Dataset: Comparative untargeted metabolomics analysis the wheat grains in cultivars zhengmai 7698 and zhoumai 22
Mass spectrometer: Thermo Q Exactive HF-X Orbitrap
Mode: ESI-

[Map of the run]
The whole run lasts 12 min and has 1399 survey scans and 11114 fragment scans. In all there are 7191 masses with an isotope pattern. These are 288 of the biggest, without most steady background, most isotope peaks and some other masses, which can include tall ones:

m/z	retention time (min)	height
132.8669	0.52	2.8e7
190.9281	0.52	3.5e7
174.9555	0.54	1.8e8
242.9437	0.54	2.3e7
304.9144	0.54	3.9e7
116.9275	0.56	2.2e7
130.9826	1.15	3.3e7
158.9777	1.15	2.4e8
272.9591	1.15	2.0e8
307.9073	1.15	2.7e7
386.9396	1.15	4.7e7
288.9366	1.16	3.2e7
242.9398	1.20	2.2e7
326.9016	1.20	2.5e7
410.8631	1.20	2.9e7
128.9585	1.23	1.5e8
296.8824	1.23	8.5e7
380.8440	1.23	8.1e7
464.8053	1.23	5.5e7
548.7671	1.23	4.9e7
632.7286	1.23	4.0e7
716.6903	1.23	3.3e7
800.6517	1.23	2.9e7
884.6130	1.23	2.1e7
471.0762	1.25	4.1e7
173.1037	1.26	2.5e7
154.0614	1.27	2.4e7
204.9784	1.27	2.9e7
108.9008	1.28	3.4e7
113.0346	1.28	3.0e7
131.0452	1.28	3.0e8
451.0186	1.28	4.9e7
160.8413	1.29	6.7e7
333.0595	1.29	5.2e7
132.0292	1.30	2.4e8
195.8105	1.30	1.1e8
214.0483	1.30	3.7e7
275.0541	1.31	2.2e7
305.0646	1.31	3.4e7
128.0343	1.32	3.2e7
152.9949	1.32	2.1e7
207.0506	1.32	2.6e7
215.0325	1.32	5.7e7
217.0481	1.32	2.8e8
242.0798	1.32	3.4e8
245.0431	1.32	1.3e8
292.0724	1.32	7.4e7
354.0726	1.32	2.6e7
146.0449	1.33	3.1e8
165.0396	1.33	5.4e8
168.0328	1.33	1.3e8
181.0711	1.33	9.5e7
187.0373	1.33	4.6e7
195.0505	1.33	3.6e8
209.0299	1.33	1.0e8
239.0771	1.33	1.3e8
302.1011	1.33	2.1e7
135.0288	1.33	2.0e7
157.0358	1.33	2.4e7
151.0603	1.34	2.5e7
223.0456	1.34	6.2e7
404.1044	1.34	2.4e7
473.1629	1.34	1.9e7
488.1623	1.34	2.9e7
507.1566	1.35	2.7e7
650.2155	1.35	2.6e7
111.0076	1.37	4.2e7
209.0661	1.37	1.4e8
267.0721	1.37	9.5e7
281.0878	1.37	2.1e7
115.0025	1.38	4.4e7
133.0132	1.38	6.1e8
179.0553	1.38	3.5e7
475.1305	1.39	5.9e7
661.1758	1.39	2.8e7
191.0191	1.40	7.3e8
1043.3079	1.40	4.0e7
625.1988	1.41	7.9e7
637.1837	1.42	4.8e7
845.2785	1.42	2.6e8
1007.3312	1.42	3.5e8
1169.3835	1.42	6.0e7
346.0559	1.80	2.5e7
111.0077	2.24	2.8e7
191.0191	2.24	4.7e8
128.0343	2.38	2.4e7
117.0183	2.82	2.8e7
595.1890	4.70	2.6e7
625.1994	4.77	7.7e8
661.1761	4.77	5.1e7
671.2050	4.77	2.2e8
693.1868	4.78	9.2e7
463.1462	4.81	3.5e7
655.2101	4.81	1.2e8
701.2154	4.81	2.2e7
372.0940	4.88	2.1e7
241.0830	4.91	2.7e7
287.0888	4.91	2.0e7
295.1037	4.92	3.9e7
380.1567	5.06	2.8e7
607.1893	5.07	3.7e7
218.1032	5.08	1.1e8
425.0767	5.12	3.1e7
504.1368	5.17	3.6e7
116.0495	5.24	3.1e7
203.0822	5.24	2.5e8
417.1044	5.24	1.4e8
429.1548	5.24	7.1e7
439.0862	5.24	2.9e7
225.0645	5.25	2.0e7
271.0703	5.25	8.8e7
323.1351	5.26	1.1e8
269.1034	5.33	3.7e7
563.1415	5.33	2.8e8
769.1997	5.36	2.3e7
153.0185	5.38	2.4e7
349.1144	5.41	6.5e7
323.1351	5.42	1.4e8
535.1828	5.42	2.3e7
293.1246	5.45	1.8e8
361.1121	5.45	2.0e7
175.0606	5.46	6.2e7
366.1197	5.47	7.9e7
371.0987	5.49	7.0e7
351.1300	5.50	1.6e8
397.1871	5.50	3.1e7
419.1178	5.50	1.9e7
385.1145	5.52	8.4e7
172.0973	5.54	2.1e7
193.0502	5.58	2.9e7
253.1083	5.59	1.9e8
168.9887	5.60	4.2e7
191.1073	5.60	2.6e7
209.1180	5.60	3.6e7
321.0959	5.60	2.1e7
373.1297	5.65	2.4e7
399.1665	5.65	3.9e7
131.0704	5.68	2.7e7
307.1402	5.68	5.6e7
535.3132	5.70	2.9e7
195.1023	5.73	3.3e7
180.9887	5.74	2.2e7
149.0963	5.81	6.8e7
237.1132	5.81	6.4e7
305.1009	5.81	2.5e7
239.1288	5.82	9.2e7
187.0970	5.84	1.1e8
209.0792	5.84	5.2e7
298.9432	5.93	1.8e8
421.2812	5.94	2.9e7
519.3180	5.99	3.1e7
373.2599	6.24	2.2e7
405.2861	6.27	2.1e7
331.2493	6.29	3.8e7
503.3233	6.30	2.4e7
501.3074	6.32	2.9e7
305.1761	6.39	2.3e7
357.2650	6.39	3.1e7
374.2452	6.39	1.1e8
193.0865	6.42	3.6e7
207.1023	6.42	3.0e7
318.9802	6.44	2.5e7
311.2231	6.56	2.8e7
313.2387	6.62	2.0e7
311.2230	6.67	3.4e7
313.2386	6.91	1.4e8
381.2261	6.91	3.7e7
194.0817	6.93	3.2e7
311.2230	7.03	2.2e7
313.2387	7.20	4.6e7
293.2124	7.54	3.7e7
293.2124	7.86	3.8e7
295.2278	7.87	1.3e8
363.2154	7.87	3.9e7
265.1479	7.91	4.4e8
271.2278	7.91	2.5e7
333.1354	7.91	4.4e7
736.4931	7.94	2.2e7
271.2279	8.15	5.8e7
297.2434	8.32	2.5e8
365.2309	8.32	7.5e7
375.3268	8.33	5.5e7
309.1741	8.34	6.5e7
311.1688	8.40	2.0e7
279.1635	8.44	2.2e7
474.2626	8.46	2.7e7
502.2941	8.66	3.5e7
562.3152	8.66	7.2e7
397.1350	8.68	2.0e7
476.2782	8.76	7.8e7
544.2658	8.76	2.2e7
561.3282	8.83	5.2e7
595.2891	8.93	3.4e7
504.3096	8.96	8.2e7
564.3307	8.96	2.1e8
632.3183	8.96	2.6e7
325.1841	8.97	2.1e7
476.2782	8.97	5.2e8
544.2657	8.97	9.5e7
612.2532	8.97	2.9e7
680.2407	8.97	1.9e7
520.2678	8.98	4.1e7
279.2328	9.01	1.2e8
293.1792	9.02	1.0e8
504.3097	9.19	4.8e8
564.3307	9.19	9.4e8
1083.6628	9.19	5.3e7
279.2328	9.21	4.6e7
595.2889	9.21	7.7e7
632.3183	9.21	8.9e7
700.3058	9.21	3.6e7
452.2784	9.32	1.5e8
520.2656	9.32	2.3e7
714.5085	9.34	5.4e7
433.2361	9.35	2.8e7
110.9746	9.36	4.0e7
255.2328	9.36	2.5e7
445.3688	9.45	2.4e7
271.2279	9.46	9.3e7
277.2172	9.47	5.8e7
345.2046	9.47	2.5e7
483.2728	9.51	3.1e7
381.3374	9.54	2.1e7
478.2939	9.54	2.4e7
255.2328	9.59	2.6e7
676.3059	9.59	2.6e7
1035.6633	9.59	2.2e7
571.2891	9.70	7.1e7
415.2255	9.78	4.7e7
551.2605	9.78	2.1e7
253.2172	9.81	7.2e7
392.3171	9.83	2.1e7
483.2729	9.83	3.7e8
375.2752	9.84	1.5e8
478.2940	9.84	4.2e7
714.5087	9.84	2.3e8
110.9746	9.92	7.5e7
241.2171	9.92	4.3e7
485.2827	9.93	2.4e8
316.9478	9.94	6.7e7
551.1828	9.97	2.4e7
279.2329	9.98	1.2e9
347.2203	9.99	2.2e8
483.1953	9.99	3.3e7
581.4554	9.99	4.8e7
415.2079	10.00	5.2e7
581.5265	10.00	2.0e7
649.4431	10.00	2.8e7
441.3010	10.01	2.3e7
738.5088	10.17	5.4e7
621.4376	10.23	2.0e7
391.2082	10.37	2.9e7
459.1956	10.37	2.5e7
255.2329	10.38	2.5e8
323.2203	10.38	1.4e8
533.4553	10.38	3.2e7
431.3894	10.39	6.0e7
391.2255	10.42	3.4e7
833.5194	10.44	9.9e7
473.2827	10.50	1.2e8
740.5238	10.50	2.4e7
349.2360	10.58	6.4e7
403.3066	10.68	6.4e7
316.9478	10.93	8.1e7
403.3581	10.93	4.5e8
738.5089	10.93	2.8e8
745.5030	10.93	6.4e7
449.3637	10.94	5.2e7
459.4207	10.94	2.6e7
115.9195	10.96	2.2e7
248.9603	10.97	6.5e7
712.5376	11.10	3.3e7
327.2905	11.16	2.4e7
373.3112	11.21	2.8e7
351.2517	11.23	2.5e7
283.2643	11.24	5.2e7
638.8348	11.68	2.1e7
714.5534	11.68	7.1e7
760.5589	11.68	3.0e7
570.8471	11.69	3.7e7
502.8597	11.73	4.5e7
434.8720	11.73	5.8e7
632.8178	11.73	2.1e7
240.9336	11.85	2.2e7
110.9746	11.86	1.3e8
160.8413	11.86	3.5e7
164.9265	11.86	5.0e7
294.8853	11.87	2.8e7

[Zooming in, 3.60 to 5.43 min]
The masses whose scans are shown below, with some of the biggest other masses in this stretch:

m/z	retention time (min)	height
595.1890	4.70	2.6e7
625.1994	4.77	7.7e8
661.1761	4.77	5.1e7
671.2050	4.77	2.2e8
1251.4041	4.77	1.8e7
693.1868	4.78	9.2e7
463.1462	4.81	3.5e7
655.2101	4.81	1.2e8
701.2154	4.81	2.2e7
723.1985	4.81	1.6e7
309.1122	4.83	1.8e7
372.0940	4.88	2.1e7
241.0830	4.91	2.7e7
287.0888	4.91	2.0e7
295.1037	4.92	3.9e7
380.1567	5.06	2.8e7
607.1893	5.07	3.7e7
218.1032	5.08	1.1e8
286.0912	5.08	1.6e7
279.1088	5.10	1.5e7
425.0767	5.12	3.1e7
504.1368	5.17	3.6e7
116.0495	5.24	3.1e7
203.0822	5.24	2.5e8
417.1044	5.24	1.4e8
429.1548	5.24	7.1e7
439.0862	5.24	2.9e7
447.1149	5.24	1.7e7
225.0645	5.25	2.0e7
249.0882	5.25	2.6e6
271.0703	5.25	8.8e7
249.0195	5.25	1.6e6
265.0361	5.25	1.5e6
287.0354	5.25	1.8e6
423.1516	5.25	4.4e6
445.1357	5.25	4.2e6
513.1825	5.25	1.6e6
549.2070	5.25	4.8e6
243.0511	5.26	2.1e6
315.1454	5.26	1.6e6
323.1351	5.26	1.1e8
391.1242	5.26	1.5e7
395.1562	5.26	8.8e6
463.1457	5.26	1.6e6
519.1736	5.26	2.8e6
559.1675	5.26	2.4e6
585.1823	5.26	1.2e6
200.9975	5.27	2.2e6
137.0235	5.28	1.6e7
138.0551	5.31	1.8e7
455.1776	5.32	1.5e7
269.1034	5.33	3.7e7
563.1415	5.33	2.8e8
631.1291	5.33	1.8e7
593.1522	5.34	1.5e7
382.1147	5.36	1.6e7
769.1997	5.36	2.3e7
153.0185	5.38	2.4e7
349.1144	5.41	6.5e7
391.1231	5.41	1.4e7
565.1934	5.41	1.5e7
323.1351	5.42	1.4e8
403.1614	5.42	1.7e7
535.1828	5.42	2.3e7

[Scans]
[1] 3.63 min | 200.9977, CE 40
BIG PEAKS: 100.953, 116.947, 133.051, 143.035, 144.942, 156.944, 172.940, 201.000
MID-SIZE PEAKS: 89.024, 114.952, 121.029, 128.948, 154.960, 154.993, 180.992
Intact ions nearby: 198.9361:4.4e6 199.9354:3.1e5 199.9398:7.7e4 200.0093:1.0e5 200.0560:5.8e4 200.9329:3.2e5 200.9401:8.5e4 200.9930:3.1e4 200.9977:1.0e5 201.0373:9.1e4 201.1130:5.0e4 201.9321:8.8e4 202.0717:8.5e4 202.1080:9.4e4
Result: Likely inorganic or metal-containing ion. The spectrum may be mixed.

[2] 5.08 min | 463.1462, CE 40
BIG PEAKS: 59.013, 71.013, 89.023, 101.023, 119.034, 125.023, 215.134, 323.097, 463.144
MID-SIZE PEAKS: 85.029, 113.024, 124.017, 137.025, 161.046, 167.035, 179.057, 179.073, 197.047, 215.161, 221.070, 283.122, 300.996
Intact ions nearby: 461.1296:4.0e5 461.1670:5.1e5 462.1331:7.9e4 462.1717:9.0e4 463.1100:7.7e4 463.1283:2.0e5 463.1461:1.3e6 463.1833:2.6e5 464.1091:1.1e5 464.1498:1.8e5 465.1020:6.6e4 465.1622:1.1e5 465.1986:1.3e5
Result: Ion formula C19H27O13-; adduct and structure open.
Assigned peaks:
  59.013 C2H3O2-
  71.013 C3H3O2-
  85.029 C4H5O2-
  89.023 C3H5O3-
  101.023 C4H5O3-
  113.024 C5H5O3-
  119.034 C4H7O4-
  125.023 C6H5O3-
  323.097 C12H19O10- (C7H8O3 lost)
  463.144 precursor

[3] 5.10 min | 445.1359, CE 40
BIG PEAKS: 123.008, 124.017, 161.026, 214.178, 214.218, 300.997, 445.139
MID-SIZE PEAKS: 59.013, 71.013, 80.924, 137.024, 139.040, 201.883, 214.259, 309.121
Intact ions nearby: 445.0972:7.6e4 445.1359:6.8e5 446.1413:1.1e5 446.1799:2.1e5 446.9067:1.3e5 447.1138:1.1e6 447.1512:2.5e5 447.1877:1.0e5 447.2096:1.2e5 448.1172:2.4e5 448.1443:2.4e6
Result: Unassigned.

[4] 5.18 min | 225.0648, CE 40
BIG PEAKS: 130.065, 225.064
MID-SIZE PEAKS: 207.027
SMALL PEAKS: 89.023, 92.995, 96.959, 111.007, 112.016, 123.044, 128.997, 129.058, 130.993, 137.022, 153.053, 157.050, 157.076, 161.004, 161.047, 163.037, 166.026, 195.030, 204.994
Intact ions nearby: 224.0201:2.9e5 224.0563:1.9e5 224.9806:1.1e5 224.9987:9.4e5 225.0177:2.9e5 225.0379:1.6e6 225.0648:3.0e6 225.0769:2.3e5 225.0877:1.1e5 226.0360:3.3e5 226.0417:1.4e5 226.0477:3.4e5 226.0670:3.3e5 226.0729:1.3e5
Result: [M+Na-2H]- of C11H12N2O2, probably Tryptophan, NC(Cc1c[nH]c2ccccc12)C(=O)O. Likely class: Indoles and derivatives. Another ion of the same compound would help confirm this. The spectrum may be mixed.
Assigned peaks:
  92.995 C3H2NaO2- (C8H8N2 lost)
  123.044 C7H7O2- (C4H3N2Na lost)
  130.065 C9H8N- from *Cc1c[nH]c2ccccc12
  157.076 C10H9N2- from *C(N)Cc1c[nH]c2ccccc12
  161.047 C9H7NO2-•
  166.026 C9H5NNaO- (C2H5NO lost)
  225.064 precursor

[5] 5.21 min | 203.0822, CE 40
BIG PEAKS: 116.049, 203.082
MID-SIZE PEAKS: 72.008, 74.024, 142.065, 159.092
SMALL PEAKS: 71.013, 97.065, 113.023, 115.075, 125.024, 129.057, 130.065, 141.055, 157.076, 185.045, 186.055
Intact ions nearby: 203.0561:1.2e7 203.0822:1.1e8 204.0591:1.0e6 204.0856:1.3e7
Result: Elutes with scan 4, and together they fit one molecule, C11H12N2O2, as [M+Na-2H]- there and [M-H]- here. Level 2: Tryptophan | C11H12N2O2 | [M-H]- | NC(Cc1c[nH]c2ccccc12)C(=O)O. (Organoheterocyclic compounds > Indoles and derivatives).
Assigned peaks:
  72.008 C2H2NO2- (C9H9N lost)
  74.024 C2H4NO2- glycinate
  116.049 C8H6N- from *c1c[nH]c2ccccc12
  130.065 C9H8N- from *Cc1c[nH]c2ccccc12
  142.065 C10H8N- (CH3NO2 lost)
  157.076 C10H9N2- (CH2O2 lost)
  159.092 C10H11N2- (CO2 lost)
  186.055 C11H8NO2- (NH3 lost)
  203.082 precursor

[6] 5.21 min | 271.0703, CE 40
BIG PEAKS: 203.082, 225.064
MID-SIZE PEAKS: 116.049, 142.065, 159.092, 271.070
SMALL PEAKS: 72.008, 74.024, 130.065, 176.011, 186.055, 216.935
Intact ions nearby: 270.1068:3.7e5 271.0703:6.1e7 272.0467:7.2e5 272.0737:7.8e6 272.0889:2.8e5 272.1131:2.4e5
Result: Elutes with scan 4, and together they fit one molecule, C11H12N2O2, as [M+Na-2H]- there and [M-H+HCOONa]- here. The ion is then C12H12N2NaO4-.
Assigned peaks:
  72.008 C2H2NO2- (C10H10NNaO2 lost)
  74.024 C2H4NO2- (C10H8NNaO2 lost)
  116.049 C8H6N- (C4H6NNaO4 lost)
  130.065 C9H8N- (C3H4NNaO4 lost)
  142.065 C10H8N- (C2H4NNaO4 lost)
  159.092 C10H11N2- (C2HNaO4 lost)
  203.082 C11H11N2O2- (CHNaO2 lost)
  271.070 precursor

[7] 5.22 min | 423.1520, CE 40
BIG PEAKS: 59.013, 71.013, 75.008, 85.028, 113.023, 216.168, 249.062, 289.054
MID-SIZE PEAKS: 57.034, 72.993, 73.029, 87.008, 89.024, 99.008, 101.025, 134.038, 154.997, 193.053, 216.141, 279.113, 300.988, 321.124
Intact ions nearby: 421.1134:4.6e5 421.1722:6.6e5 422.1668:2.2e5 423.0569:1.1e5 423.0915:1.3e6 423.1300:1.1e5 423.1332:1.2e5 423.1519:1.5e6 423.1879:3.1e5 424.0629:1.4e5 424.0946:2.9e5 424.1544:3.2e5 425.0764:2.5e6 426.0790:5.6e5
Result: Unknown. The spectrum may be mixed.

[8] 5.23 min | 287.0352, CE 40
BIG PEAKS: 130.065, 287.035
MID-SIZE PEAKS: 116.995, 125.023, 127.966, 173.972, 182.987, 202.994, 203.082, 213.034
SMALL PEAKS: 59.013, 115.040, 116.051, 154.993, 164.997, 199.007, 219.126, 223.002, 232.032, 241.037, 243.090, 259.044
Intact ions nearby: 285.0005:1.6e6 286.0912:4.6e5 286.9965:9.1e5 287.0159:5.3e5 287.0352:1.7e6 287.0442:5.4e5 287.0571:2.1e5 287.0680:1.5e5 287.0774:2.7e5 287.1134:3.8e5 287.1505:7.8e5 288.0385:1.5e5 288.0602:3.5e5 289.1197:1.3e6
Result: No confident match or formula. The spectrum may be mixed.

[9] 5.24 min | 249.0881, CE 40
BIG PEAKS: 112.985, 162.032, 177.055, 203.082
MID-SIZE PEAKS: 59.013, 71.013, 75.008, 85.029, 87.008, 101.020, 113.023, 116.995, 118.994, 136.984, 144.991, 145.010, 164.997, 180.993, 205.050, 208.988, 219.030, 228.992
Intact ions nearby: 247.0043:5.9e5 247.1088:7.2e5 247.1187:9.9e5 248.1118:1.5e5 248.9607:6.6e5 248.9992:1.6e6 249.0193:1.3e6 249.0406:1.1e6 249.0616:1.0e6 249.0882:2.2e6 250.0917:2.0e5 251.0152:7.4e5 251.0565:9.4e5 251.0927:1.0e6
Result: Elutes with scan 4, and together they fit one molecule, C11H12N2O2, as [M+Na-2H]- there and [M+HCOO]- here. That would make the ion C12H13N2O4-.

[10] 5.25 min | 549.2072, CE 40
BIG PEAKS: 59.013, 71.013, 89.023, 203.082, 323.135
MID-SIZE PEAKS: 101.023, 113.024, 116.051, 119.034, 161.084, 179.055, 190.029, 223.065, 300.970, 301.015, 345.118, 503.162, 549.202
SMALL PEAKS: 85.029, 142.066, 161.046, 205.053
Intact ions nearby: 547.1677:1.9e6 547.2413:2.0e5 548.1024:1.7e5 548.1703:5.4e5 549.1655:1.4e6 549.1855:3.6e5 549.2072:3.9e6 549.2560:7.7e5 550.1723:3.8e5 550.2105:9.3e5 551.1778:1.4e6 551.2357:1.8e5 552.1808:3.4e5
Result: Neutral losses: C2H6O to 503.162.

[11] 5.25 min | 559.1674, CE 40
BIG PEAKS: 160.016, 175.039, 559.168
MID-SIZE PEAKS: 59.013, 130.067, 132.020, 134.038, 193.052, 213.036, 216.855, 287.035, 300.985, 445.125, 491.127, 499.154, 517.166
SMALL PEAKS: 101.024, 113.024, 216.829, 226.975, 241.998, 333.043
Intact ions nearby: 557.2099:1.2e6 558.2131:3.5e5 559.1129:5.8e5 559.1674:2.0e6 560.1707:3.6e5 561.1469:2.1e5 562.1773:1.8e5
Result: Ion C24H31O15-, likely [M-H]- of C24H32O15; structure open. Likely class: Cinnamic acids and derivatives.
Assigned peaks:
  59.013 C2H3O2-
  101.024 C4H5O3-
  113.024 C5H5O3-
  175.039 C10H7O3-
  333.043 C12H13O11-
  559.168 precursor

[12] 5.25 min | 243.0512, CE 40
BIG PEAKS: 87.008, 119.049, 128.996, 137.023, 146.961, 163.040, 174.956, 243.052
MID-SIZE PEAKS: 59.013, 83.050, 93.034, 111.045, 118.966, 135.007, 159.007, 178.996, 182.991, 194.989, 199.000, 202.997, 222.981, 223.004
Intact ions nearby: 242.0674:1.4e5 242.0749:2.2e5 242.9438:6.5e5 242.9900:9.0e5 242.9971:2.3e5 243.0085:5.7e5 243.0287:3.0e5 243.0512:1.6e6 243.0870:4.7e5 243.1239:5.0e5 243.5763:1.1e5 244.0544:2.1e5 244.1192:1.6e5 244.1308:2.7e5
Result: No annotation. The spectrum may be mixed.

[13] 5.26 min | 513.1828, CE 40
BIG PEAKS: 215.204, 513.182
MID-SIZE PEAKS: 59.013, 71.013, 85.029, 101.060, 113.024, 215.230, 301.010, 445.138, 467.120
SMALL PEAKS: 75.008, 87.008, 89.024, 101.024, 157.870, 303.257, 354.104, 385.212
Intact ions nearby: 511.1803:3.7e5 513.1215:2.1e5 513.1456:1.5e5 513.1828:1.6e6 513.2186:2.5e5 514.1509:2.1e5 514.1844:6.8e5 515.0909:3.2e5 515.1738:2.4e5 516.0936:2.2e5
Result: Tentative composition C20H33O15-.

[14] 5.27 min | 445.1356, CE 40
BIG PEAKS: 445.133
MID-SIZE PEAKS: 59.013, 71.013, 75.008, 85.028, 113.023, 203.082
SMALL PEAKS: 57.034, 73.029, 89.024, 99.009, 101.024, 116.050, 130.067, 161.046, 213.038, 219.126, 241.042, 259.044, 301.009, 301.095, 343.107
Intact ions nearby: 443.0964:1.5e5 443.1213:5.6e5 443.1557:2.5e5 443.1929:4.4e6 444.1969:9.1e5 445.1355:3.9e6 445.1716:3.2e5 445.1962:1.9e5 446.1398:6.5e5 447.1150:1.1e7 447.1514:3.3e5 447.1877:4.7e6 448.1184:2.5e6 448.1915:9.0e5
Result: Tentative composition C19H25O12-. A better scan would help confirm this.
Assigned peaks:
  57.034 C3H5O-
  59.013 C2H3O2-
  71.013 C3H3O2-
  73.029 C3H5O2-
  75.008 C2H3O3-
  85.028 C4H5O2-
  89.024 C3H5O3-
  99.009 C4H3O3-
  101.024 C4H5O3-
  113.023 C5H5O3-
  213.038 C9H9O6-
  259.044 C10H11O8- (C9H14O4 lost)
  445.133 precursor

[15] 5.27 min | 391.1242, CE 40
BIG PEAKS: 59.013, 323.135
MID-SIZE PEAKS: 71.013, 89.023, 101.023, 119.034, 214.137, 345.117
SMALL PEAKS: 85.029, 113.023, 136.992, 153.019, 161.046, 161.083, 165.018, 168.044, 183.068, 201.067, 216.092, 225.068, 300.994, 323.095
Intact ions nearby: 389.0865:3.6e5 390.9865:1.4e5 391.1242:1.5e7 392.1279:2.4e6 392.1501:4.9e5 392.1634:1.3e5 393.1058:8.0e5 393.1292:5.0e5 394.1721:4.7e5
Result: Tentative composition C14H24NaO11-. Another ion of the same compound would help confirm this.

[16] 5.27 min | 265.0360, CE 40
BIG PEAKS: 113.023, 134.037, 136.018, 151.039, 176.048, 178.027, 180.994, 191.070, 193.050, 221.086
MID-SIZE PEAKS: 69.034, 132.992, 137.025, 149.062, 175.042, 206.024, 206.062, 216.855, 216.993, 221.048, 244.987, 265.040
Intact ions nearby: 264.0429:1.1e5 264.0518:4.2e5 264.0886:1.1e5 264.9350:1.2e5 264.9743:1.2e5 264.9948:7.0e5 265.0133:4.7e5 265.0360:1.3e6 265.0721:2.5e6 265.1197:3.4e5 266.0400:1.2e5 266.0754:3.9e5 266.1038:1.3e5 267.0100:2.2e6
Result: Ion formula C12H9O7-; adduct and structure open. The spectrum may be mixed.

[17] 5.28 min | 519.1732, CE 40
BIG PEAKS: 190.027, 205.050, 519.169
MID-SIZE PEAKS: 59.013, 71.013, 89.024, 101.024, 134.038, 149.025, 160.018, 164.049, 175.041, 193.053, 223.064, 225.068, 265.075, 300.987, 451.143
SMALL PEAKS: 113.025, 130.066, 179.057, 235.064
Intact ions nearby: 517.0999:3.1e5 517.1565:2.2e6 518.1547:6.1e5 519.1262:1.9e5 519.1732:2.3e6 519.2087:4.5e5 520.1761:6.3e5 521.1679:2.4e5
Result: Tentative composition C22H31O14-. Another ion of the same compound would help confirm this.

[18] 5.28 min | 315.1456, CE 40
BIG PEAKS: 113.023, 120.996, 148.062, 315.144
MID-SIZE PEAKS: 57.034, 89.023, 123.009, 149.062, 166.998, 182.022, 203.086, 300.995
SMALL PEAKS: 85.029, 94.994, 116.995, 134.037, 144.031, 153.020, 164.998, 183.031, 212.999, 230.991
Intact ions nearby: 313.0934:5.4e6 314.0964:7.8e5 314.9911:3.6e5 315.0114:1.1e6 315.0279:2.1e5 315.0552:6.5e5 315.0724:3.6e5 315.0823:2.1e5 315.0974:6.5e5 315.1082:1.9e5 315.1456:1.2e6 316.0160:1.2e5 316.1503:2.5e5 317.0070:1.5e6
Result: Not annotated. The spectrum may be mixed.

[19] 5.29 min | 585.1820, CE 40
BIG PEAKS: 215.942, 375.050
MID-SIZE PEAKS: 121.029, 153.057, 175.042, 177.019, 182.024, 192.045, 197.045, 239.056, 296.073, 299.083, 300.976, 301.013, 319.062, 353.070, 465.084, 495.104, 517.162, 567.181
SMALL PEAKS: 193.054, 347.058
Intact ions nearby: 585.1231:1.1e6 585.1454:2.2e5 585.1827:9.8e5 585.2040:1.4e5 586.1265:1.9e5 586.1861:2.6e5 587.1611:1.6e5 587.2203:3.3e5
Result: Ion formula C26H33O15-; adduct and structure open. Some main peaks are unassigned, so the spectrum may be mixed. The spectrum may be mixed.

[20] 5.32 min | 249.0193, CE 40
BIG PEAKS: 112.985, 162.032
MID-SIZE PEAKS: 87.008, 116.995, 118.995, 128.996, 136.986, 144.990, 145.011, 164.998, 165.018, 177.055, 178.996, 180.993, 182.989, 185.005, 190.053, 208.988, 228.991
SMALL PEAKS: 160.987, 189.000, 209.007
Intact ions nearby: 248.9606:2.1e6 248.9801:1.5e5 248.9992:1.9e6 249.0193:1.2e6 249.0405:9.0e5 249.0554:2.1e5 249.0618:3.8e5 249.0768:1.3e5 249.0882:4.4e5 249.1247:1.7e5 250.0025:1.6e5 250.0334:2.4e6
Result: Unknown. The spectrum may be mixed.

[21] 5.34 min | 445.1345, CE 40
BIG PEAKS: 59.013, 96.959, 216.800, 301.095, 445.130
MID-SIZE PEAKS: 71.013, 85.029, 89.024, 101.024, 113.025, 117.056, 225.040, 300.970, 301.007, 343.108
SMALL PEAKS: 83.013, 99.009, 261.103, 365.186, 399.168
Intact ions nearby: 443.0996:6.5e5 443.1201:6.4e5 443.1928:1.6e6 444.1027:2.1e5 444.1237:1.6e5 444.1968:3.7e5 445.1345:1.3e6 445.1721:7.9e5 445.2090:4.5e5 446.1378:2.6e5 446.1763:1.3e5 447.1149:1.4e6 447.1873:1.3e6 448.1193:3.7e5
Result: Tentative composition C19H25O12-. A better scan would help confirm this.

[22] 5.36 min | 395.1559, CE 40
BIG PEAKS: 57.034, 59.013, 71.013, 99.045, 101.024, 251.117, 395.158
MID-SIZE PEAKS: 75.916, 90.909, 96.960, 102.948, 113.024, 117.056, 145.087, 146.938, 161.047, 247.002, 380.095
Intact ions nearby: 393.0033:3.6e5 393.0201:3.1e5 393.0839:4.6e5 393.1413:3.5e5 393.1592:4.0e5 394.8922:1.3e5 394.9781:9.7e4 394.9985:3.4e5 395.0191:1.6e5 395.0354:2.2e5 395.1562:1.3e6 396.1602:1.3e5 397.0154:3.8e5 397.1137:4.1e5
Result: Unknown.

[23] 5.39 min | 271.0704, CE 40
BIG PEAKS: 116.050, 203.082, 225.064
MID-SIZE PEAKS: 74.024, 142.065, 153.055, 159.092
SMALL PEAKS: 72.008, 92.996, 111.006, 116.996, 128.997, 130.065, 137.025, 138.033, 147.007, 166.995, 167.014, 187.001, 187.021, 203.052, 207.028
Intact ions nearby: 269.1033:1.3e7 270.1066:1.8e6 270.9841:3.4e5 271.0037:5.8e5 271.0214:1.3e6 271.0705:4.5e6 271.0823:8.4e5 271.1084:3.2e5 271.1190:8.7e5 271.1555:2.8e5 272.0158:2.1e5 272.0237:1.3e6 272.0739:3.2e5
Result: This mass peaks at the same time as that of scan 4, and the two masses fit one molecule, C11H12N2O2, as [M+Na-2H]- there and [M-H+HCOONa]- here. That would make the ion C12H12N2NaO4-.

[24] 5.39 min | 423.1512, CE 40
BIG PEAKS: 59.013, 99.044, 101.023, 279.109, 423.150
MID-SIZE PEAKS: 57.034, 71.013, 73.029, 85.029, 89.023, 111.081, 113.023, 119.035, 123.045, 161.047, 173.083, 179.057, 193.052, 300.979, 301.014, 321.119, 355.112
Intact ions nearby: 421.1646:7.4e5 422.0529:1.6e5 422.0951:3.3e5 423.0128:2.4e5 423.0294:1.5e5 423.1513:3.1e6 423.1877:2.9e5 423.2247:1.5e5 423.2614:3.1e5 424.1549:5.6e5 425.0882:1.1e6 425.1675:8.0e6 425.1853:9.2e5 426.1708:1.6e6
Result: Ion C17H27O12-, likely [M-H]- of C17H28O12; structure open.
Assigned peaks:
  57.034 C3H5O-
  59.013 C2H3O2-
  71.013 C3H3O2-
  73.029 C3H5O2-
  85.029 C4H5O2-
  89.023 C3H5O3-
  99.044 C5H7O2-
  101.023 C4H5O3-
  111.081 C7H11O-
  113.023 C5H5O3-
  123.045 C7H7O2-
  423.150 precursor

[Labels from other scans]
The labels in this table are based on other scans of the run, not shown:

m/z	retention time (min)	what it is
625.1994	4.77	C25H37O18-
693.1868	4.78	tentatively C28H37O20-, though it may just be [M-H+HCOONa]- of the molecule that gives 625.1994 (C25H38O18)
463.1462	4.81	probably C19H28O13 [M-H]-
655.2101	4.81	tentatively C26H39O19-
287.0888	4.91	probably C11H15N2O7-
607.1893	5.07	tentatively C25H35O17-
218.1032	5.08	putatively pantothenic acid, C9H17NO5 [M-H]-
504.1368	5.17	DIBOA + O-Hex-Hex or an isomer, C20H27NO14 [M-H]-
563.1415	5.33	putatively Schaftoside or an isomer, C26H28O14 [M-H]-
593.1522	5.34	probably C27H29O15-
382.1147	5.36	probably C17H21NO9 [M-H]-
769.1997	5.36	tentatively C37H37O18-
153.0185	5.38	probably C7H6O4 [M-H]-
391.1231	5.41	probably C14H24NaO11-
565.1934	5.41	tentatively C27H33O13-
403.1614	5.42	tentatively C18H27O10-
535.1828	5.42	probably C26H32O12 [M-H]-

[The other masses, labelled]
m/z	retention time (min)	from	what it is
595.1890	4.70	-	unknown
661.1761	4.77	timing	probably [M+Cl]- of the molecule that gives 625.1994 (C25H38O18)
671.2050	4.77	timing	probably [M+HCOO]- of the molecule that gives 625.1994 (C25H38O18)
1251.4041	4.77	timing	probably [2M-H]- of the molecule that gives 625.1994 (C25H38O18)
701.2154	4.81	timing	probably [M+HCOO]- of the molecule that gives 655.2101 (tentatively C26H40O19)
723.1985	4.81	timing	probably [M-H+HCOONa]- of the molecule that gives 655.2101 (tentatively C26H40O19)
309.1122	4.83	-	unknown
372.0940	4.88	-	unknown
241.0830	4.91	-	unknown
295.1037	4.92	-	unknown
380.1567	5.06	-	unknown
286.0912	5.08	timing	probably [M-H+HCOONa]- of the molecule that gives 218.1032 (putatively pantothenic acid)
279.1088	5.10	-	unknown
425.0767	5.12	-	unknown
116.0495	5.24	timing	probably an in-source fragment of the molecule that gives 203.0822 (putatively Tryptophan)
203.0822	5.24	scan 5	putatively Tryptophan, C11H12N2O2 [M-H]-
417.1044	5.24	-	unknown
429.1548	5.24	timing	probably [2M+Na-2H]- of the molecule that gives 203.0822 (putatively Tryptophan)
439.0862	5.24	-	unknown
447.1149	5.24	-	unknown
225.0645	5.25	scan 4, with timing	probably [M+Na-2H]- of the molecule that gives 203.0822 (putatively Tryptophan)
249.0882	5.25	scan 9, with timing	probably [M+HCOO]- of the molecule that gives 203.0822 (putatively Tryptophan)
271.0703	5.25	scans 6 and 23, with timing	probably [M-H+HCOONa]- of the molecule that gives 203.0822 (putatively Tryptophan)
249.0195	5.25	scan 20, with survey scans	probably an isotope peak of 247.0196
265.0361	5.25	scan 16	probably C12H9O7- (the spectrum may be mixed)
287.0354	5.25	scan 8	unknown
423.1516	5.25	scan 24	probably C17H28O12 [M-H]-
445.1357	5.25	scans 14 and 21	tentatively C19H25O12-
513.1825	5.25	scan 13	tentatively C20H33O15-
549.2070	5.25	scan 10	unknown
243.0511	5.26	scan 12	unknown
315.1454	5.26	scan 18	unknown
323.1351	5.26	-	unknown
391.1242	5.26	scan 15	tentatively C14H24NaO11-
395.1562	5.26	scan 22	unknown
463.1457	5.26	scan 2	C19H27O13-
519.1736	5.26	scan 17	tentatively C22H31O14-
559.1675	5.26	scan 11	probably C24H32O15 [M-H]-
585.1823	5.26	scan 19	probably C26H33O15- (the spectrum may be mixed)
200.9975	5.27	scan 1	probably an inorganic or metal-containing ion
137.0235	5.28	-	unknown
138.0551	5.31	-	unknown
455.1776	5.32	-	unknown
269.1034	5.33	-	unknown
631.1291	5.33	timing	probably [M-H+HCOONa]- of the molecule that gives 563.1415 (putatively Schaftoside or an isomer)
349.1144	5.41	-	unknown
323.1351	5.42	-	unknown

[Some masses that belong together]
- At 4.77 min, 4 masses probably come from one molecule, C25H38O18: 625.1994 [M-H]-, 671.2050 [M+HCOO]-, 661.1761 [M+Cl]- and 1251.4041 [2M-H]-.
- At 4.81 min, 3 masses probably come from one molecule, C26H40O19: 655.2101 [M-H]-, 701.2154 [M+HCOO]- and 723.1985 [M-H+HCOONa]-.
- At 5.08 min, 2 masses probably come from one molecule, putatively pantothenic acid (C9H17NO5): 218.1032 [M-H]- and 286.0912 [M-H+HCOONa]-.
- At 5.24 min, 6 masses probably come from one molecule, putatively Tryptophan (C11H12N2O2): 203.0822 [M-H]-, 249.0882 [M+HCOO]-, 225.0645 [M+Na-2H]-, 271.0703 [M-H+HCOONa]-, 429.1548 [2M+Na-2H]- and 116.0495 fragment.
- At 5.33 min, 2 masses probably come from one molecule, putatively Schaftoside or an isomer (C26H28O14): 563.1415 [M-H]- and 631.1291 [M-H+HCOONa]-.